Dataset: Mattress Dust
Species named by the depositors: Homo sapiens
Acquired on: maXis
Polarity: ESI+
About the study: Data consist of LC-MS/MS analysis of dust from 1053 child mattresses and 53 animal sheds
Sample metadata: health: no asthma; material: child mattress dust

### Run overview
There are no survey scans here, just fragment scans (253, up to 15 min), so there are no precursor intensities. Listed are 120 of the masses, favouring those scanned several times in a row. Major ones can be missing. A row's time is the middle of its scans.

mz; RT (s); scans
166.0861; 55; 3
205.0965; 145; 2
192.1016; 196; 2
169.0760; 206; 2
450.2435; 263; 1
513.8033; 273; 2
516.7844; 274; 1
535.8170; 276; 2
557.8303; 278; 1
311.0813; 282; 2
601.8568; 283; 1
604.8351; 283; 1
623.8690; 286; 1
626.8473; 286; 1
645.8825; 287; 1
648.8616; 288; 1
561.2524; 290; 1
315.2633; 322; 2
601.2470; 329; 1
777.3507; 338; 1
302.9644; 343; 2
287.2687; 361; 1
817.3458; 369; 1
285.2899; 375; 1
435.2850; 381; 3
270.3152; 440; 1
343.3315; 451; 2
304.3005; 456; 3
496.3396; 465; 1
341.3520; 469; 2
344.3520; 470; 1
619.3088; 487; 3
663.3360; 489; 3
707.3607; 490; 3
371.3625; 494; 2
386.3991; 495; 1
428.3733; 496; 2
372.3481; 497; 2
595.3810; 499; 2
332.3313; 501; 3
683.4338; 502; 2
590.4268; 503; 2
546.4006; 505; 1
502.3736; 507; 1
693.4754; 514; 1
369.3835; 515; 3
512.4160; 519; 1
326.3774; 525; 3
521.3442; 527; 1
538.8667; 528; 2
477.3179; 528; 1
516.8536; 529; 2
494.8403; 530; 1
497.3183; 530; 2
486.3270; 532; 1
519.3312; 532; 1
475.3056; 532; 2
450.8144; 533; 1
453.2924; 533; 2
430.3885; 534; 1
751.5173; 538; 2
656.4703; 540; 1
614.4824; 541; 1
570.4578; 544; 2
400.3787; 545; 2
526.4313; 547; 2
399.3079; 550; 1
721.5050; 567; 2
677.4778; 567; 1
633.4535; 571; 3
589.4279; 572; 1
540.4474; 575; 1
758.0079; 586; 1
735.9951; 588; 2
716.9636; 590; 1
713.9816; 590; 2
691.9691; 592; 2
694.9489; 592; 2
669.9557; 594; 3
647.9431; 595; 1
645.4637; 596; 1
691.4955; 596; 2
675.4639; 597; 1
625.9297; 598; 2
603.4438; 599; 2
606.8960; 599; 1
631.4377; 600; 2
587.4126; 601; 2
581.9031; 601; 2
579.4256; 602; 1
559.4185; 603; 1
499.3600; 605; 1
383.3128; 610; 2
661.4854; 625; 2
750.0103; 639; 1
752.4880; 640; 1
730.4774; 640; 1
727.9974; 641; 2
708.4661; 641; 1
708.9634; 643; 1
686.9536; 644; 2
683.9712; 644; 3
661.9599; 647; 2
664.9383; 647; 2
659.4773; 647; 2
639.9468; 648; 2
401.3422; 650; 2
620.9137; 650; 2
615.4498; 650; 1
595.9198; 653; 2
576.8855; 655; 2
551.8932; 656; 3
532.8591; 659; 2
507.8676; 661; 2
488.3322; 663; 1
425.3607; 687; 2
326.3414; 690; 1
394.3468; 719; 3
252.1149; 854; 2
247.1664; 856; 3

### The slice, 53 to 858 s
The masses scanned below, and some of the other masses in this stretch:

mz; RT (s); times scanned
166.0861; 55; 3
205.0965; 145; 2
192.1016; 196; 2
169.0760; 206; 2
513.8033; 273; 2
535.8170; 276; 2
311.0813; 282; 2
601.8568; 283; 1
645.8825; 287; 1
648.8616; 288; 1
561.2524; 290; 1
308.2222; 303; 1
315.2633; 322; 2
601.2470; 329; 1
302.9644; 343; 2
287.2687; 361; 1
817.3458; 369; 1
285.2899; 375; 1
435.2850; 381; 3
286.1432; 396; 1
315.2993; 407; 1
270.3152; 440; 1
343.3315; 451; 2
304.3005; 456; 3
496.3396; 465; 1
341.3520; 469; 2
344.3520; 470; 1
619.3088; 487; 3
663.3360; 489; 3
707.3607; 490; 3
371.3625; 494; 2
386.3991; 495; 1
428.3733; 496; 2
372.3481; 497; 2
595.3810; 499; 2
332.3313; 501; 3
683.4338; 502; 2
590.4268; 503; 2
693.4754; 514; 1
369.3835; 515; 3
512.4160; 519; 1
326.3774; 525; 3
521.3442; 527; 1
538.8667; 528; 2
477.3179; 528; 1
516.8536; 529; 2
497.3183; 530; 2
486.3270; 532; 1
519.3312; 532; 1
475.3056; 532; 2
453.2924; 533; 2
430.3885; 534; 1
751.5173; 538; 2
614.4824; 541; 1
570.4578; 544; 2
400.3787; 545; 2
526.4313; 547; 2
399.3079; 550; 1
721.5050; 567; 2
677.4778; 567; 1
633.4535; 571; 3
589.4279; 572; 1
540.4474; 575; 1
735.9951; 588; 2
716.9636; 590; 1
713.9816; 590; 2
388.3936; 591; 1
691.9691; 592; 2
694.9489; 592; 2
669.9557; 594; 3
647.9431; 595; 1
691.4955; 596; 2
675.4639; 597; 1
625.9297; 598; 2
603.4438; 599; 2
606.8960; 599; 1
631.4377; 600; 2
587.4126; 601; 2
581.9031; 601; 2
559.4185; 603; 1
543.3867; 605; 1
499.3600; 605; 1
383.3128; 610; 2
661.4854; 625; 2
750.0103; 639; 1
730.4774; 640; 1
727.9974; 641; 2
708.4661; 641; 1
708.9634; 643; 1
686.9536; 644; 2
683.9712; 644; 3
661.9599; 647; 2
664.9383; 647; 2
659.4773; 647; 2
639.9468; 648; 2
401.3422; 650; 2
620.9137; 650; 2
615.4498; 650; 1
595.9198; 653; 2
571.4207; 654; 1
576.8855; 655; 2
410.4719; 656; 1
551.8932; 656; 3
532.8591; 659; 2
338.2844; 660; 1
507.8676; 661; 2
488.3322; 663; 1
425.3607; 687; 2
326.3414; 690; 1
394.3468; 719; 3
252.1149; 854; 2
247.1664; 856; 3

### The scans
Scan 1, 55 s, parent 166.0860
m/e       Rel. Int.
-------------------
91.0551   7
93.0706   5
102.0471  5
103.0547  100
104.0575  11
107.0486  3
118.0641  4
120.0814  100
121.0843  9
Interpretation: [M+H]+ of C9H11NO2: Phenylalanine, NC(Cc1ccccc1)C(=O)O. Estimated probability 0.93. Likely class: Carboxylic acids and derivatives.
Candidates for C9H11NO2 [M+H]+, with the chance of each:
- 93% Phenylalanine, NC(Cc1ccccc1)C(=O)O
- 7% something else
Peak assignments:
- 91.0551 = C7H7+ benzyl/tropylium
- 93.0706 = C7H9+ from *Cc1ccccc1
- 103.0547 = C8H7+ loss of CH5NO2
- 118.0641 = C8H8N+ loss of CH4O2
- 120.0814 = C8H10N+ phenylalanine immonium

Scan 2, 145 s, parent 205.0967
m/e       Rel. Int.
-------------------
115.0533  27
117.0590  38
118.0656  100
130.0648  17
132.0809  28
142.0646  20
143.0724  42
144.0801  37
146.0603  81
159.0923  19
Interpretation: Neutral formula C11H12N2O2 ([M+H]+); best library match Tryptophan, SMILES c1(CC(N)C(=O)O)c[nH]c2ccccc12. Class: Organoheterocyclic compounds / Indoles and derivatives.
Peak assignments:
- 115.0533 = C9H7+ loss of C2H6N2O2
- 118.0656 = C8H8N+ from *c1c[nH]c2ccccc12
- 130.0648 = C9H8N+ indolylmethyl (quinolinium)
- 132.0809 = C9H10N+ from *Cc1c[nH]c2ccccc12
- 142.0646 = C10H8N+ loss of CH5NO2
- 146.0603 = C9H8NO+ loss of C2H5NO
- 159.0923 = C10H11N2+ tryptophan immonium

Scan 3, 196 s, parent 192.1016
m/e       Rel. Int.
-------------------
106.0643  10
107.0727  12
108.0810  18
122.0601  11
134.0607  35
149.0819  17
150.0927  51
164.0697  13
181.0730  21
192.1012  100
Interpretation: Ion formula C11H14NO2+; adduct and structure open. Estimated probability 1.00. Likely class: Pyridines and derivatives.
Peak assignments:
- 106.0643 = C7H8N+ loss of C4H6O2
- 108.0810 = C7H10N+ loss of C4H4O2
- 122.0601 = C7H8NO+ loss of C4H6O
- 134.0607 = C8H8NO+ loss of C3H6O
- 150.0927 = C9H12NO+ loss of C2H2O
- 164.0697 = C9H10NO2+ loss of C2H4
- 192.1012 = C11H14NO2+ precursor

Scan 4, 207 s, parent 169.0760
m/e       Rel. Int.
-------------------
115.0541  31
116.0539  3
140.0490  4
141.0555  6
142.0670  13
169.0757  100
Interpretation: [M+H]+ of C11H8N2; best candidate, uncertain: Norharman, c1ccc2c(c1)[nH]c1cnccc12. Estimated probability 0.52.
Candidates for C11H8N2 [M+H]+, with the chance of each:
- 52% Norharman, c1ccc2c(c1)[nH]c1cnccc12
- 4% 5-Carboline, c1ccc2c(c1)[nH]c1ccncc12
- 44% something else
Peak assignments:
- 115.0541 = C9H7+ loss of C2H2N2
- 140.0490 = C10H6N+ loss of CH3N
- 169.0757 = C11H9N2+ precursor

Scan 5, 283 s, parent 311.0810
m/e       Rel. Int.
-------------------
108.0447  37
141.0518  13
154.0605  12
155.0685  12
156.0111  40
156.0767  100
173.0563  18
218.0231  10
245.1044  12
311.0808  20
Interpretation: Likely Sulfadimethoxine, COc1cc(NS(=O)(=O)c2ccc(N)cc2)nc(OC)n1 (C12H14N4O4S, [M+H]+). Estimated probability 0.78. Likely class: Benzene and substituted derivatives.
Candidates for C12H14N4O4S [M+H]+, with the chance of each:
- 78% Sulfadimethoxine, COc1cc(NS(=O)(=O)c2ccc(N)cc2)nc(OC)n1
- 9% sulphamoprine, COc1cc(OC)nc(NS(=O)(=O)c2ccc(N)cc2)n1
- 5% Sulfadoxine, COc1ncnc(NS(=O)(=O)c2ccc(N)cc2)c1OC
- 8% something else
Peak assignments:
- 108.0447 = C6H6NO+
- 154.0605 = C6H8N3O2+ from *Nc1cc(OC)nc(OC)n1
- 156.0111 = C6H6NO2S+ from *S(=O)(=O)c1ccc(N)cc1
- 156.0767 = C6H10N3O2+ from *Nc1cc(OC)nc(OC)n1
- 173.0563 = C6H9N2O4+
- 218.0231 = C6H8N3O4S+ from *S(=O)(=O)Nc1cc(OC)nc(OC)n1
- 245.1044 = C12H13N4O2+ loss of H2O2S
- 311.0808 = C12H15N4O4S+ precursor

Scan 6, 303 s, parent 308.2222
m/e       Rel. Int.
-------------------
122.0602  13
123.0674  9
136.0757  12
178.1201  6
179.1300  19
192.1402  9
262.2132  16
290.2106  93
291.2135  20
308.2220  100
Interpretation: Likely formula C18H29NO3 ([M+H]+, ion C18H30NO3+). Estimated probability 1.00. Likely class: Pyridines and derivatives.
Peak assignments:
- 122.0602 = C7H8NO+
- 136.0757 = C8H10NO+
- 192.1402 = C12H18NO+
- 290.2106 = C18H28NO2+ loss of H2O
- 308.2220 = C18H30NO3+ precursor

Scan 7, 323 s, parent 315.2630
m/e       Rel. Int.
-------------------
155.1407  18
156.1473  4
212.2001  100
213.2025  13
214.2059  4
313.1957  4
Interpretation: [M+H]+ of C17H34N2O3; best candidate, uncertain: 2-[3-(decanoylamino)propyl-dimethylazaniumyl]acetate, CCCCCCCCCC(=O)NCCC[N+](C)(C)CC(=O)[O-]. Estimated probability 0.53.
Candidates for C17H34N2O3 [M+H]+, with the chance of each:
- 53% 2-[3-(decanoylamino)propyl-dimethylazaniumyl]acetate, CCCCCCCCCC(=O)NCCC[N+](C)(C)CC(=O)[O-]
- 47% something else
Peak assignments:
- 212.2001 = C13H26NO+

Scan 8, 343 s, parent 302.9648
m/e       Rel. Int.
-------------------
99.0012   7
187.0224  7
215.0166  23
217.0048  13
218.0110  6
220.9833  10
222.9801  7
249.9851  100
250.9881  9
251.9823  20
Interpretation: Tentative formulas, best first: C12H9Cl2O3S+, score 0.09. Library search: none.

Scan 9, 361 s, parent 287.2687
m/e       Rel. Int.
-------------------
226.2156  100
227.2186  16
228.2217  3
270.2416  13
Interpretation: Likely formula C16H34N2O2 ([M+H]+, ion C16H35N2O2+). Estimated probability 0.99.
Candidates for C16H34N2O2 [M+H]+, with the chance of each:
- 47% N-[2-(2-hydroxyethylamino)ethyl]dodecanamide, CCCCCCCCCCCC(=O)NCCNCCO
- 5% N-(2-aminoethyl)-N-(2-hydroxyethyl)dodecanamide, CCCCCCCCCCCC(=O)N(CCN)CCO
- 48% something else
Peak assignments:
- 226.2156 = C14H28NO+ loss of C2H7NO
- 270.2416 = C16H32NO2+ loss of NH3

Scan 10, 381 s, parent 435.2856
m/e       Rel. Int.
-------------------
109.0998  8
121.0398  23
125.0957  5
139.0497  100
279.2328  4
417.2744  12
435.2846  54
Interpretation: Likely formula C24H38N2O5 ([M+H]+, ion C24H39N2O5+). Estimated probability 0.82.
Candidates for C24H38N2O5 [M+H]+, with the chance of each:
- 11% O=C(O)CCCCCCCCCCCCCCCCC(=O)Nc1ncccc1C(=O)O (in silico)
- 89% something else
Peak assignments:
- 109.0998 = C8H13+
- 121.0398 = C6H5N2O+
- 125.0957 = C8H13O+
- 139.0497 = C6H7N2O2+
- 279.2328 = C18H31O2+
- 417.2744 = C24H37N2O4+ loss of H2O
- 435.2846 = C24H39N2O5+ precursor

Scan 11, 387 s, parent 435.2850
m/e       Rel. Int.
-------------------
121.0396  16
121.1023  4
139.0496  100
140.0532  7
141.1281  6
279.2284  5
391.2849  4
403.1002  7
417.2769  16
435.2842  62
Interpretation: Likely formula C24H38N2O5 ([M+H]+, ion C24H39N2O5+). Estimated probability 0.81.
Candidates for C24H38N2O5 [M+H]+, with the chance of each:
- 11% O=C(O)CCCCCCCCCCCCCCCCC(=O)Nc1ncccc1C(=O)O (in silico)
- 89% something else
Peak assignments:
- 121.0396 = C6H5N2O+
- 121.1023 = C9H13+
- 139.0496 = C6H7N2O2+
- 141.1281 = C9H17O+
- 417.2769 = C24H37N2O4+ loss of H2O
- 435.2842 = C24H39N2O5+ precursor

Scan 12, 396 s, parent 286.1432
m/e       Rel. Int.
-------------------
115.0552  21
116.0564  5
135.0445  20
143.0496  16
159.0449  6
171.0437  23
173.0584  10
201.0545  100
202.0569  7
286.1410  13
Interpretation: Level 2: Piperine | C17H19NO3 | [M+H]+ | O=C(C=CC=Cc1ccc2c(c1)OCO2)N1CCCCC1. (Alkaloids and derivatives).
Peak assignments:
- 115.0552 = C9H7+
- 135.0445 = C8H7O2+
- 143.0496 = C10H7O+
- 159.0449 = C10H7O2+
- 171.0437 = C11H7O2+
- 173.0584 = C11H9O2+ from *C=CC=Cc1ccc2c(c1)OCO2
- 201.0545 = C12H9O3+ from *C(=O)C=CC=Cc1ccc2c(c1)OCO2
- 286.1410 = C17H20NO3+ precursor

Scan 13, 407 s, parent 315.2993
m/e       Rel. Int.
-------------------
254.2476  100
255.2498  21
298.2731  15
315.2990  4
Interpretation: Likely formula C18H38N2O2 ([M+H]+, ion C18H39N2O2+). Estimated probability 0.99.
Peak assignments:
- 254.2476 = C16H32NO+ loss of C2H7NO
- 298.2731 = C18H36NO2+ loss of NH3
- 315.2990 = C18H39N2O2+ precursor

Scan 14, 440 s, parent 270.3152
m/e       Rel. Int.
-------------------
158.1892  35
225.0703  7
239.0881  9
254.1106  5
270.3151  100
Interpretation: Ion formula C18H40N+; adduct and structure open. Estimated probability 0.94. Likely class: Organonitrogen compounds.
Peak assignments:
- 158.1892 = C10H24N+
- 270.3151 = C18H40N+ precursor

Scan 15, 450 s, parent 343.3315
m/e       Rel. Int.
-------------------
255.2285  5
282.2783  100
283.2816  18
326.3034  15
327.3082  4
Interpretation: Likely formula C20H42N2O2 ([M+H]+, ion C20H43N2O2+). Estimated probability 0.99.
Peak assignments:
- 282.2783 = C18H36NO+ loss of C2H7NO
- 326.3034 = C20H40NO2+ loss of NH3

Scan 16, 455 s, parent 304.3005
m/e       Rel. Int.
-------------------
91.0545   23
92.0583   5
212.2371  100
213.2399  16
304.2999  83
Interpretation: Benzododecinium, CCCCCCCCCCCC[N+](C)(C)Cc1ccccc1 or a close isomer (C21H38N, [M]+). Estimated probability 0.97. Likely class: Benzene and substituted derivatives.
Peak assignments:
- 91.0545 = C7H7+
- 212.2371 = C14H30N+ loss of C7H8
- 304.2999 = C21H38N+ precursor

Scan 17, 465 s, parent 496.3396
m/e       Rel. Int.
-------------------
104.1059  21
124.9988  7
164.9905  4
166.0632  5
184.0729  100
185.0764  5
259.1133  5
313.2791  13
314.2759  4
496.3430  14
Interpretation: Lipid: LPC 16:0 (C24H50NO7P, [M+H]+). Branching and the place of the chain on the backbone are not determined.
Peak assignments:
- 104.1059 = C5H14NO+
- 124.9988 = C2H6O4P+
- 184.0729 = C5H15NO4P+
- 496.3430 = C24H51NO7P+ precursor

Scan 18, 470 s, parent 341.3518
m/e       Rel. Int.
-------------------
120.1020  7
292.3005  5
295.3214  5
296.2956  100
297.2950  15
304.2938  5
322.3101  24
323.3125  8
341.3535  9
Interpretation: Likely formula C21H44N2O ([M+H]+, ion C21H45N2O+). Estimated probability 0.96. Likely class: Fatty Acyls.
Candidates for C21H44N2O [M+H]+, with the chance of each:
- 46% N-[3-(dimethylamino)propyl]hexadecanamide, CCCCCCCCCCCCCCCC(=O)NCCCN(C)C
- 5% N-[2-(dimethylamino)ethyl]heptadecanamide, CCCCCCCCCCCCCCCCC(=O)NCCN(C)C
- 49% something else
Peak assignments:
- 292.3005 = C20H38N+
- 296.2956 = C19H38NO+ loss of C2H7N
- 341.3535 = C21H45N2O+ precursor

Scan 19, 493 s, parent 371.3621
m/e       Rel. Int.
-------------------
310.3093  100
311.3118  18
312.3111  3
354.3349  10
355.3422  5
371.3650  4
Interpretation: Likely formula C22H46N2O2 ([M+H]+, ion C22H47N2O2+). Estimated probability 0.99.
Peak assignments:
- 310.3093 = C20H40NO+ loss of C2H7NO
- 354.3349 = C22H44NO2+ loss of NH3
- 371.3650 = C22H47N2O2+ precursor

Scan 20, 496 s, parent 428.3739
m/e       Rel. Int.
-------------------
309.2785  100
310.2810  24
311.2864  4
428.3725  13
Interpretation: Tentatively CCCCCCCCC=CCCCCCCCC(=O)OCC[N+](C)(CCO)CCO or a related isomer (C25H50NO4, [M]+). Estimated probability 0.59.
Peak assignments:
- 309.2785 = C20H37O2+
- 428.3725 = C25H50NO4+ precursor

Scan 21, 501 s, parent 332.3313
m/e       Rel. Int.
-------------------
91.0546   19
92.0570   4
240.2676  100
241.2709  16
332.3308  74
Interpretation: Benzyl-dimethyl-tetradecylammonium, CCCCCCCCCCCCCC[N+](C)(C)Cc1ccccc1 or a close isomer (C23H42N, [M]+). Estimated probability 0.97. Likely class: Benzene and substituted derivatives.
Peak assignments:
- 91.0546 = C7H7+
- 240.2676 = C16H34N+ loss of C7H8
- 332.3308 = C23H42N+ precursor

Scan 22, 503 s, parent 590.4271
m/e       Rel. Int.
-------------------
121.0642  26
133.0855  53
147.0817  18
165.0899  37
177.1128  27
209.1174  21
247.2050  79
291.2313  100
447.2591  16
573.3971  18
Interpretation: Tentatively CCCCCCCCCc1ccc(OCCOCCOCCOCCOCCOCCOCCOCCO)cc1 or a related isomer (C31H56O9, [M+NH4]+). Estimated probability 0.52. Likely class: Benzene and substituted derivatives.
Candidates for C31H56O9 [M+NH4]+, with the chance of each:
- 19% CCCCCCC(C)(C)c1ccc(OCCOCCOCCOCCOCCOCCOCCOCCO)cc1
- 19% CCCCCCCCCc1ccc(OCCOCCOCCOCCOCCOCCOCCOCCO)cc1
- 62% something else
Peak assignments:
- 121.0642 = C8H9O+
- 147.0817 = C10H11O+
- 165.0899 = C10H13O2+
- 209.1174 = C12H17O3+
- 247.2050 = C17H27O+
- 291.2313 = C19H31O2+
- 447.2591 = C22H39O9+
- 573.3971 = C31H57O9+ loss of NH3

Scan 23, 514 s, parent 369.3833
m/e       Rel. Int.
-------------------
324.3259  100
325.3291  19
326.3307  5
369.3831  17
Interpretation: Likely Stearamidopropyl dimethylamine, CCCCCCCCCCCCCCCCCC(=O)NCCCN(C)C or a close isomer (C23H48N2O, [M+H]+). Estimated probability 0.80. Likely class: Fatty Acyls.
Peak assignments:
- 324.3259 = C21H42NO+ loss of C2H7N
- 369.3831 = C23H49N2O+ precursor

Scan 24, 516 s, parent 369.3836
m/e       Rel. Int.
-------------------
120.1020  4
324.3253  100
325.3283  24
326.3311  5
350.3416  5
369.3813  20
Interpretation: Likely Stearamidopropyl dimethylamine, CCCCCCCCCCCCCCCCCC(=O)NCCCN(C)C or a close isomer (C23H48N2O, [M+H]+). Estimated probability 0.80. Likely class: Fatty Acyls.
Peak assignments:
- 324.3253 = C21H42NO+ loss of C2H7N
- 369.3813 = C23H49N2O+ precursor

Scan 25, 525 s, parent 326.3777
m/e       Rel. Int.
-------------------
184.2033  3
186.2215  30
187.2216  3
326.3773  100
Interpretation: Didecyl-dimethylammonium, CCCCCCCCCC[N+](C)(C)CCCCCCCCCC or a close isomer (C22H48N, [M]+). Estimated probability 0.96. Likely class: Organonitrogen compounds.
Peak assignments:
- 186.2215 = C12H28N+
- 326.3773 = C22H48N+ precursor

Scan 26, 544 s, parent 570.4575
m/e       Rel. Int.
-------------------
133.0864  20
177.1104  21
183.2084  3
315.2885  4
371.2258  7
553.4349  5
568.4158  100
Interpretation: Likely formula C29H60O9 ([M+NH4]+, ion C29H64NO9+).

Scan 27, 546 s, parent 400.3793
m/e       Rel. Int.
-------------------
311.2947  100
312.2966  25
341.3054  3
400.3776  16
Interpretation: Tentatively 2-hydroxyethyl-dimethyl-(2-octadecanoyloxyethyl)azanium, CCCCCCCCCCCCCCCCCC(=O)OCC[N+](C)(C)CCO or a related isomer (C24H50NO3, [M]+). Estimated probability 0.59.
Peak assignments:
- 311.2947 = C20H39O2+ loss of C4H11NO
- 400.3776 = C24H50NO3+ precursor

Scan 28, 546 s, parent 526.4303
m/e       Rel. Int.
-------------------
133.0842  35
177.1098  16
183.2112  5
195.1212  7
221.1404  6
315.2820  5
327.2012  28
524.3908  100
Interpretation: Likely formula C27H56O8 ([M+NH4]+, ion C27H60NO8+). Some main peaks are unassigned, so the spectrum may be mixed.

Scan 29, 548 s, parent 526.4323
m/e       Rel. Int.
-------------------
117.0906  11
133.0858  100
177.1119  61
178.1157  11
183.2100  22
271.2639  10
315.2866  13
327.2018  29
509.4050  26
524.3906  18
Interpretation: Likely formula C27H56O8 ([M+NH4]+, ion C27H60NO8+). Estimated probability 0.98. Likely class: Organooxygen compounds.
Candidates for C27H56O8 [M+NH4]+, with the chance of each:
- 23% CCCCCCCCCCCCCOCCOCCOCCOCCOCCOCCOCCO
- 15% CC(C)CCCCCCCCCCOCCOCCOCCOCCOCCOCCOCCO
- 62% something else
Peak assignments:
- 117.0906 = C6H13O2+
- 183.2100 = C13H27+
- 271.2639 = C17H35O2+
- 327.2018 = C14H31O8+
- 509.4050 = C27H57O8+ loss of NH3

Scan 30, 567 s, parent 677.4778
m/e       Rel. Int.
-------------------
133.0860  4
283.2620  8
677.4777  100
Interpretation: Tentatively CCCCCCCCCCCCCCOCCOCCOCCOCCOCCOCCOCCOCCOCCOCCO or a related isomer (C34H70O11, [M+Na]+). Another ion of the same compound would help confirm this. Estimated probability 0.50.
Peak assignments:
- 283.2620 = C18H35O2+
- 677.4777 = C34H70NaO11+ precursor

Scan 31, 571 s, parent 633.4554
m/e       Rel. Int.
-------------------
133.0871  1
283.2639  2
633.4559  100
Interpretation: Likely formula C32H66O10 ([M+Na]+, ion C32H66NaO10+). Another ion of the same compound would help confirm this. Estimated probability 0.71.
Peak assignments:
- 283.2639 = C18H35O2+
- 633.4559 = C32H66NaO10+ precursor

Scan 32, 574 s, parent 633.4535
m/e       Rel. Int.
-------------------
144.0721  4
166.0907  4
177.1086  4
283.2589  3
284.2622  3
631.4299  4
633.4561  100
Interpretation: Best ion formula, uncertain: C32H66NaO10+. Another ion of the same compound would help confirm this.

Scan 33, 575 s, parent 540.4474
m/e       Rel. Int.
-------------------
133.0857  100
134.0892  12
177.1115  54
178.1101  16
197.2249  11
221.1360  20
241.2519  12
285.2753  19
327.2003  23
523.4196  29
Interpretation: Likely formula C28H58O8 ([M+NH4]+, ion C28H62NO8+). Estimated probability 0.85. Likely class: Organooxygen compounds. This scan alone may not settle the call.
Candidates for C28H58O8 [M+NH4]+, with the chance of each:
- 36% CCCCCCCCCCCCCCOCCOCCOCCOCCOCCOCCOCCO
- 64% something else
Peak assignments:
- 197.2249 = C14H29+
- 241.2519 = C16H33O+
- 285.2753 = C18H37O2+
- 327.2003 = C14H31O8+
- 523.4196 = C28H59O8+ loss of NH3

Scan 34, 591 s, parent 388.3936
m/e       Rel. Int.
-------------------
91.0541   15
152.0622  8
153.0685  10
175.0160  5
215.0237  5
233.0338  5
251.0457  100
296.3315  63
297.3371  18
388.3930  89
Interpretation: N-Benzyldimethylstearyl ammonium, CCCCCCCCCCCCCCCCCC[N+](C)(C)Cc1ccccc1 or a close isomer (C27H50N, [M]+).

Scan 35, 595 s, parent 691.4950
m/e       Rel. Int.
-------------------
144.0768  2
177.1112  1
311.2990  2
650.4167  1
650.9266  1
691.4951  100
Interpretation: Best ion formula, uncertain: C35H72NaO11+. This scan alone may not settle the call.

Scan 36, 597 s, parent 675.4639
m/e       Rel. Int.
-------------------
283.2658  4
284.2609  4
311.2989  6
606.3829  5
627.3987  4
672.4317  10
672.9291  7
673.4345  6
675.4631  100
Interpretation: Best ion formula, uncertain: C34H68NaO11+. Another ion of the same compound would help confirm this.

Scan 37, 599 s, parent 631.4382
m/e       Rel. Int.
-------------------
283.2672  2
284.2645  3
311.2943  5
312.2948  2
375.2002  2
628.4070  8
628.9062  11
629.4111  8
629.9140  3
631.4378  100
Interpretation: Ion formula C32H64NaO10+; adduct and structure open. Another ion of the same compound would help confirm this.

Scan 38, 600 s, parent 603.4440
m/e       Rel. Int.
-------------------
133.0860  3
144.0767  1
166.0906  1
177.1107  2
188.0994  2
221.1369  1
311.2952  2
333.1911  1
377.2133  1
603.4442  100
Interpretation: Likely formula C31H64O9 ([M+Na]+, ion C31H64NaO9+). This scan alone may not settle the call. Estimated probability 0.73.
Candidates for C31H64O9 [M+Na]+, with the chance of each:
- 20% CCCCCCCCCCCCCCCOCCOCCOCCOCCOCCOCCOCCOCCO
- 12% CCCCCCCCCCCCCOCCOCCOCCOCCOCCOCCOCCOCCOCC
- 3% CCCCCCCCCCCCOCC(C)OCC(C)OCC(C)OCCOCCOCCOCCOCCO
- 65% something else
Peak assignments:
- 311.2952 = C20H39O2+
- 333.1911 = C14H30NaO7+
- 377.2133 = C16H34NaO8+
- 603.4442 = C31H64NaO9+ precursor

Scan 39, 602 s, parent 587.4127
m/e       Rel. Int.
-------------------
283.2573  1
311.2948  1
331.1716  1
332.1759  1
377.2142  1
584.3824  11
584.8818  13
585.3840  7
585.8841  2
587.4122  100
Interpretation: Ion formula C30H60NaO9+; adduct and structure open. Another ion of the same compound would help confirm this.

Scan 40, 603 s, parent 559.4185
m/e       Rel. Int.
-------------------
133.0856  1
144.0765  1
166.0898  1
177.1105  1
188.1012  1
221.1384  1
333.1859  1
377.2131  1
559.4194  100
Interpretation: Likely formula C29H60O8 ([M+Na]+, ion C29H60NaO8+). Estimated probability 0.74. Likely class: Organooxygen compounds.
Candidates for C29H60O8 [M+Na]+, with the chance of each:
- 36% CCCCCCCCCCCCCOCCOCCOCCOCCOCCOCCOCCOCC
- 15% CCCCCCCCCCCCCCCOCCOCCOCCOCCOCCOCCOCCO
- 4% CCCCCCCCCCCCOCCOCCOCCOCCOCCCCCOCCOCCO
- 45% something else
Peak assignments:
- 333.1859 = C14H30NaO7+
- 377.2131 = C16H34NaO8+
- 559.4194 = C29H60NaO8+ precursor

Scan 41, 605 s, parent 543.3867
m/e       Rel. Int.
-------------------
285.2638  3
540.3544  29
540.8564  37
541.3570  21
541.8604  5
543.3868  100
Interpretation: Ion formula C28H56NaO8+; adduct and structure open. Another ion of the same compound would help confirm this.

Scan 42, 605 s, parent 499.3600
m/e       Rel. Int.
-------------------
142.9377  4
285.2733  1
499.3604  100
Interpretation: Best ion formula, uncertain: C26H52NaO7+. This scan alone may not settle the call.

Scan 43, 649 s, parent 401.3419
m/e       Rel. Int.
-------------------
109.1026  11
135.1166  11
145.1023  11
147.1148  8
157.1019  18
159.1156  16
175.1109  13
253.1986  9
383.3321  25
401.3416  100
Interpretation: Ion formula C27H45O2+; adduct and structure open. Estimated probability 1.00. Likely class: Steroids and steroid derivatives.
Peak assignments:
- 109.1026 = C8H13+
- 135.1166 = C10H15+
- 145.1023 = C11H13+
- 147.1148 = C11H15+
- 157.1019 = C12H13+
- 159.1156 = C12H15+
- 175.1109 = C12H15O+
- 383.3321 = C27H43O+ loss of H2O
- 401.3416 = C27H45O2+ precursor

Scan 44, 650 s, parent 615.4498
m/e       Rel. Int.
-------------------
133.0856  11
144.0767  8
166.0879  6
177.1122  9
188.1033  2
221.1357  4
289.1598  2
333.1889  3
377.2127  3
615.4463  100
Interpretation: Likely formula C32H64O9 ([M+Na]+, ion C32H64NaO9+). Another ion of the same compound would help confirm this. Estimated probability 0.72.

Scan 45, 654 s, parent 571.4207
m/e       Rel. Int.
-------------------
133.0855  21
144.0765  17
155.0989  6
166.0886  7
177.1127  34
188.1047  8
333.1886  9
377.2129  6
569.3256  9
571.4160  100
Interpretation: Tentatively CCCCCCCCCCCCCCCCCC(=O)OCCOCCOCCOCCOCCOCCO or a related isomer (C30H60O8, [M+Na]+). Another ion of the same compound would help confirm this. Estimated probability 0.51.

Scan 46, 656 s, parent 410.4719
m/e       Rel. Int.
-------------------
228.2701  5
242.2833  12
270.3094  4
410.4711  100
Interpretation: Ion formula C28H60N+; adduct and structure open. Estimated probability 0.99. Likely class: Organonitrogen compounds.
Candidates, with the chance of each:
- 11% dodecyl-ethyl-methyl-tridecan-2-ylazanium, CCCCCCCCCCCC[N+](C)(CC)C(C)CCCCCCCCCCC as [M]+
- 3% dodecyl-ethyl-methyl-tridecylazanium, CCCCCCCCCCCCC[N+](C)(CC)CCCCCCCCCCCC as [M]+
- 3% N-dodecyl-N-propyltridecan-1-amine, CCCCCCCCCCCCCN(CCC)CCCCCCCCCCCC as [M+H]+
- 83% something else
Peak assignments:
- 228.2701 = C15H34N+
- 242.2833 = C16H36N+
- 410.4711 = C28H60N+ precursor

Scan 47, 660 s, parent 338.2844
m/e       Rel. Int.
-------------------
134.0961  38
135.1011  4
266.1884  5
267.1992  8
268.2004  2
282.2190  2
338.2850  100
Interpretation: Likely CC(C)(C)CC(C)(C)c1ccc(Nc2ccc(C(C)(C)C)cc2)cc1 (C24H35N, [M+H]+). Estimated probability 0.75. Likely class: Benzene and substituted derivatives.
Candidates for C24H35N [M+H]+, with the chance of each:
- 75% CC(C)(C)CC(C)(C)c1ccc(Nc2ccc(C(C)(C)C)cc2)cc1
- 25% something else
Peak assignments:
- 134.0961 = C9H12N+
- 266.1884 = C19H24N+ from *C(C)(C)c1ccc(Nc2ccc(C(C)(C)C)cc2)cc1
- 282.2190 = C20H28N+ loss of C4H8
- 338.2850 = C24H36N+ precursor

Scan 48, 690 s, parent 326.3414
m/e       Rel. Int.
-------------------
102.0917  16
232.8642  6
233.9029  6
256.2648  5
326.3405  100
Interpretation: Best ion formula, uncertain: C21H44NO+. Estimated probability 0.84.
Peak assignments:
- 102.0917 = C5H12NO+
- 256.2648 = C16H34NO+ loss of C5H10
- 326.3405 = C21H44NO+ precursor

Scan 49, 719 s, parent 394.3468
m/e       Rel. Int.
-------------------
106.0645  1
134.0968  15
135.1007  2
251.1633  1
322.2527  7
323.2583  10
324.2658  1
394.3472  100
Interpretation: Formula C28H43N, ion [M+H]+. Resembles DODPA (CC(C)(C)CC(C)(C)c1ccc(Nc2ccc(C(C)(C)CC(C)(C)C)cc2)cc1) but not peak for peak; possibly an isomer.
Peak assignments:
- 134.0968 = C9H12N+
- 322.2527 = C23H32N+ loss of C5H12
- 324.2658 = C23H34N+ loss of C5H10
- 394.3472 = C28H44N+ precursor

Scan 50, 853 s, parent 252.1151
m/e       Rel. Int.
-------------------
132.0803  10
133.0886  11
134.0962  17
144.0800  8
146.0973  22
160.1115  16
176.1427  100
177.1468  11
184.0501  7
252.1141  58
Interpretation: Tentative formulas, best first: C14H19ClNO+, score 0.46. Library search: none.

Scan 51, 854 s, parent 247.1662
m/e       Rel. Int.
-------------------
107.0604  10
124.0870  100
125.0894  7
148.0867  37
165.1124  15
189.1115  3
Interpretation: Best ion formula, uncertain: C12H19N6+. Estimated probability 0.74.
Peak assignments:
- 107.0604 = C6H7N2+
- 124.0870 = C6H10N3+
- 148.0867 = C8H10N3+ loss of C4H9N3
- 165.1124 = C8H13N4+ loss of C4H6N2

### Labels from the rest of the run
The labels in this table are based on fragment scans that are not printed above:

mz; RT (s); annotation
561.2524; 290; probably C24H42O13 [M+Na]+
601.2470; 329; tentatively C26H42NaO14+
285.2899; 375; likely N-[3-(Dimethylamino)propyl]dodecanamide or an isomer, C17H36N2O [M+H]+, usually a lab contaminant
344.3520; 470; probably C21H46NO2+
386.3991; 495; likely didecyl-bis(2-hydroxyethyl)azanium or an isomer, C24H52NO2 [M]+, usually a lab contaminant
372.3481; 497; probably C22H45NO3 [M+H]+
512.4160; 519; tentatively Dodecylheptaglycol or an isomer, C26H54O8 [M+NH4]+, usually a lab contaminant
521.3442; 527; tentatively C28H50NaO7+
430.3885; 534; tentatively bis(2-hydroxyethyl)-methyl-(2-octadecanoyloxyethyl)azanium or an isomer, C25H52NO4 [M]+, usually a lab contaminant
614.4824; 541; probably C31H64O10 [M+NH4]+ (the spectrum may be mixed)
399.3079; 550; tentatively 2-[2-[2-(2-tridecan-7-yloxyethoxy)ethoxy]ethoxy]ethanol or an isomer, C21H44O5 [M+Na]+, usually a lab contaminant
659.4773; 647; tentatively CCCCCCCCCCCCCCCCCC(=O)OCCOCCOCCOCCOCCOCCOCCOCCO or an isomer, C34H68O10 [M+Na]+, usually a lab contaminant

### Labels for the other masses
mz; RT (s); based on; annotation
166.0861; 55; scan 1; Phenylalanine, C9H11NO2 [M+H]+
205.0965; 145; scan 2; putatively Tryptophan, C11H12N2O2 [M+H]+
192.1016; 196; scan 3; C11H14NO2+
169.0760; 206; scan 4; tentatively Norharman, C11H8N2 [M+H]+
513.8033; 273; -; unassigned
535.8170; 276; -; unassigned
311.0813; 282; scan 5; likely Sulfadimethoxine, C12H14N4O4S [M+H]+, often an added standard
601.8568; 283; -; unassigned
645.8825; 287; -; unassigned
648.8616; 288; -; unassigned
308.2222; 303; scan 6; probably C18H29NO3 [M+H]+
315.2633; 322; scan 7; tentatively 2-[3-(decanoylamino)propyl-dimethylazaniumyl]acetate, C17H34N2O3 [M+H]+, usually a lab contaminant
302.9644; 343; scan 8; unassigned
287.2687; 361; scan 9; probably C16H34N2O2 [M+H]+
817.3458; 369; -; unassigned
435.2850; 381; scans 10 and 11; probably C24H38N2O5 [M+H]+
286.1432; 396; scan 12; putatively Piperine, C17H19NO3 [M+H]+
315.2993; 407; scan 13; probably C18H38N2O2 [M+H]+
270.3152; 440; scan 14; C18H40N+
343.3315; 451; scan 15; probably C20H42N2O2 [M+H]+
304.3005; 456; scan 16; Benzododecinium or an isomer, C21H38N [M]+, usually a lab contaminant
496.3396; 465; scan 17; LPC 16:0, C24H50NO7P [M+H]+
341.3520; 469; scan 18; probably C21H44N2O [M+H]+
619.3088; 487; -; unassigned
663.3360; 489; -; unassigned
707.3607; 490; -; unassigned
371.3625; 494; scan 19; probably C22H46N2O2 [M+H]+
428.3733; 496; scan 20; tentatively CCCCCCCCC=CCCCCCCCC(=O)OCC[N+](C)(CCO)CCO or an isomer, C25H50NO4 [M]+, usually a lab contaminant
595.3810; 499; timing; probably [M+Na]+ of the molecule that gives 590.4268 (tentatively CCCCCCCCCc1ccc(OCCOCCOCCOCCOCCOCCOCCOCCO)cc1 or an isomer), usually a lab contaminant
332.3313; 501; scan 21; Benzyl-dimethyl-tetradecylammonium or an isomer, C23H42N [M]+, usually a lab contaminant
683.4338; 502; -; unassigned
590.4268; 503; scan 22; tentatively CCCCCCCCCc1ccc(OCCOCCOCCOCCOCCOCCOCCOCCO)cc1 or an isomer, C31H56O9 [M+NH4]+, usually a lab contaminant
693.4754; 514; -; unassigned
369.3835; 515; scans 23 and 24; likely Stearamidopropyl dimethylamine or an isomer, C23H48N2O [M+H]+, usually a lab contaminant
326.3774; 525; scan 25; Didecyl-dimethylammonium or an isomer, C22H48N [M]+, usually a lab contaminant
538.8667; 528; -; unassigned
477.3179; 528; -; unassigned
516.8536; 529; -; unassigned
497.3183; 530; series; probably a PEG-type polymer or detergent, one of a series 44.026 Da apart in neutral mass
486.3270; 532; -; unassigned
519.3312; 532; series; probably a PEG-type polymer or detergent, one of a series 44.026 Da apart in neutral mass
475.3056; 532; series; probably a PEG-type polymer or detergent, one of a series 44.026 Da apart in neutral mass
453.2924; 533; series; probably a PEG-type polymer or detergent, one of a series 44.026 Da apart in neutral mass
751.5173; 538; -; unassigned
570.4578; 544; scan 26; probably C29H60O9 [M+NH4]+
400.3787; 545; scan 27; tentatively 2-hydroxyethyl-dimethyl-(2-octadecanoyloxyethyl)azanium or an isomer, C24H50NO3 [M]+, usually a lab contaminant
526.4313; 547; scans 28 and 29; probably C27H56O8 [M+NH4]+ (the spectrum may be mixed)
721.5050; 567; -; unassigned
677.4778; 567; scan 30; tentatively CCCCCCCCCCCCCCOCCOCCOCCOCCOCCOCCOCCOCCOCCOCCO or an isomer, C34H70O11 [M+Na]+, usually a lab contaminant
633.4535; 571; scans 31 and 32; probably C32H66O10 [M+Na]+
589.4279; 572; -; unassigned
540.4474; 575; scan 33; probably C28H58O8 [M+NH4]+
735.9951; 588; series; probably a PEG-type polymer or detergent, one of a series 44.026 Da apart in neutral mass
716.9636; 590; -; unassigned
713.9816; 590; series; probably a PEG-type polymer or detergent, one of a series 44.026 Da apart in neutral mass
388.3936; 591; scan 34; likely N-Benzyldimethylstearyl ammonium or an isomer, C27H50N [M]+, usually a lab contaminant
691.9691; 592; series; probably a PEG-type polymer or detergent, one of a series 44.026 Da apart in neutral mass
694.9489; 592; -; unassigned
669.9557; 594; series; probably a PEG-type polymer or detergent, one of a series 44.026 Da apart in neutral mass
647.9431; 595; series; probably a PEG-type polymer or detergent, one of a series 44.026 Da apart in neutral mass
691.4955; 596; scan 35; tentatively C35H72NaO11+
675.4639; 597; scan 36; tentatively C34H68NaO11+, in a PEG-type series, so probably a contaminant
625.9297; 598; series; probably a PEG-type polymer or detergent, one of a series 44.026 Da apart in neutral mass
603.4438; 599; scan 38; probably C31H64O9 [M+Na]+
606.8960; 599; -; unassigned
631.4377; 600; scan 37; probably C32H64NaO10+, in a PEG-type series, so probably a contaminant
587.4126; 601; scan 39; probably C30H60NaO9+, in a PEG-type series, so probably a contaminant
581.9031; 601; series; probably a PEG-type polymer or detergent, one of a series 44.026 Da apart in neutral mass
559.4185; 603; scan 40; probably C29H60O8 [M+Na]+
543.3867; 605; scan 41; probably C28H56NaO8+, in a PEG-type series, so probably a contaminant
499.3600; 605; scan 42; tentatively C26H52NaO7+, in a PEG-type series, so probably a contaminant
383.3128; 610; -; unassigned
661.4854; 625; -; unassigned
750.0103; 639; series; probably a PEG-type polymer or detergent, one of a series 44.026 Da apart in neutral mass
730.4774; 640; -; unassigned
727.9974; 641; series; probably a PEG-type polymer or detergent, one of a series 44.026 Da apart in neutral mass
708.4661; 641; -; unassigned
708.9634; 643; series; probably a PEG-type polymer or detergent, one of a series 44.026 Da apart in neutral mass
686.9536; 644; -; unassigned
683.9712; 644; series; probably a PEG-type polymer or detergent, one of a series 44.026 Da apart in neutral mass
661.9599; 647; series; probably a PEG-type polymer or detergent, one of a series 44.026 Da apart in neutral mass
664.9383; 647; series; probably a PEG-type polymer or detergent, one of a series 44.026 Da apart in neutral mass
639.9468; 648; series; probably a PEG-type polymer or detergent, one of a series 44.026 Da apart in neutral mass
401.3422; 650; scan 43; C27H45O2+
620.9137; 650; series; probably a PEG-type polymer or detergent, one of a series 44.026 Da apart in neutral mass
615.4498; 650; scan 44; probably C32H64O9 [M+Na]+
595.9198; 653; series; probably a PEG-type polymer or detergent, one of a series 44.026 Da apart in neutral mass
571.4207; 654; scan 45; tentatively CCCCCCCCCCCCCCCCCC(=O)OCCOCCOCCOCCOCCOCCO or an isomer, C30H60O8 [M+Na]+, usually a lab contaminant
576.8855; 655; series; probably a PEG-type polymer or detergent, one of a series 44.026 Da apart in neutral mass
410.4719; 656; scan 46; C28H60N+
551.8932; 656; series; probably a PEG-type polymer or detergent, one of a series 44.026 Da apart in neutral mass
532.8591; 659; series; probably a PEG-type polymer or detergent, one of a series 44.026 Da apart in neutral mass
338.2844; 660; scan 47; likely CC(C)(C)CC(C)(C)c1ccc(Nc2ccc(C(C)(C)C)cc2)cc1, C24H35N [M+H]+, usually a lab contaminant
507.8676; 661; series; probably a PEG-type polymer or detergent, one of a series 44.026 Da apart in neutral mass
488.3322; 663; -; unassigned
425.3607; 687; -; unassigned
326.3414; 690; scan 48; tentatively C21H44NO+
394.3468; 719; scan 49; tentatively DODPA or an isomer, C28H43N [M+H]+, usually a lab contaminant
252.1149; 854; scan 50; unassigned
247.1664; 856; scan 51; tentatively C12H19N6+

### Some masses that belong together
- At 503 s, 2 masses probably come from one molecule, tentatively CCCCCCCCCc1ccc(OCCOCCOCCOCCOCCOCCOCCOCCO)cc1 or an isomer (C31H56O9), usually a lab contaminant: 590.4268 [M+NH4]+ and 595.3810 [M+Na]+.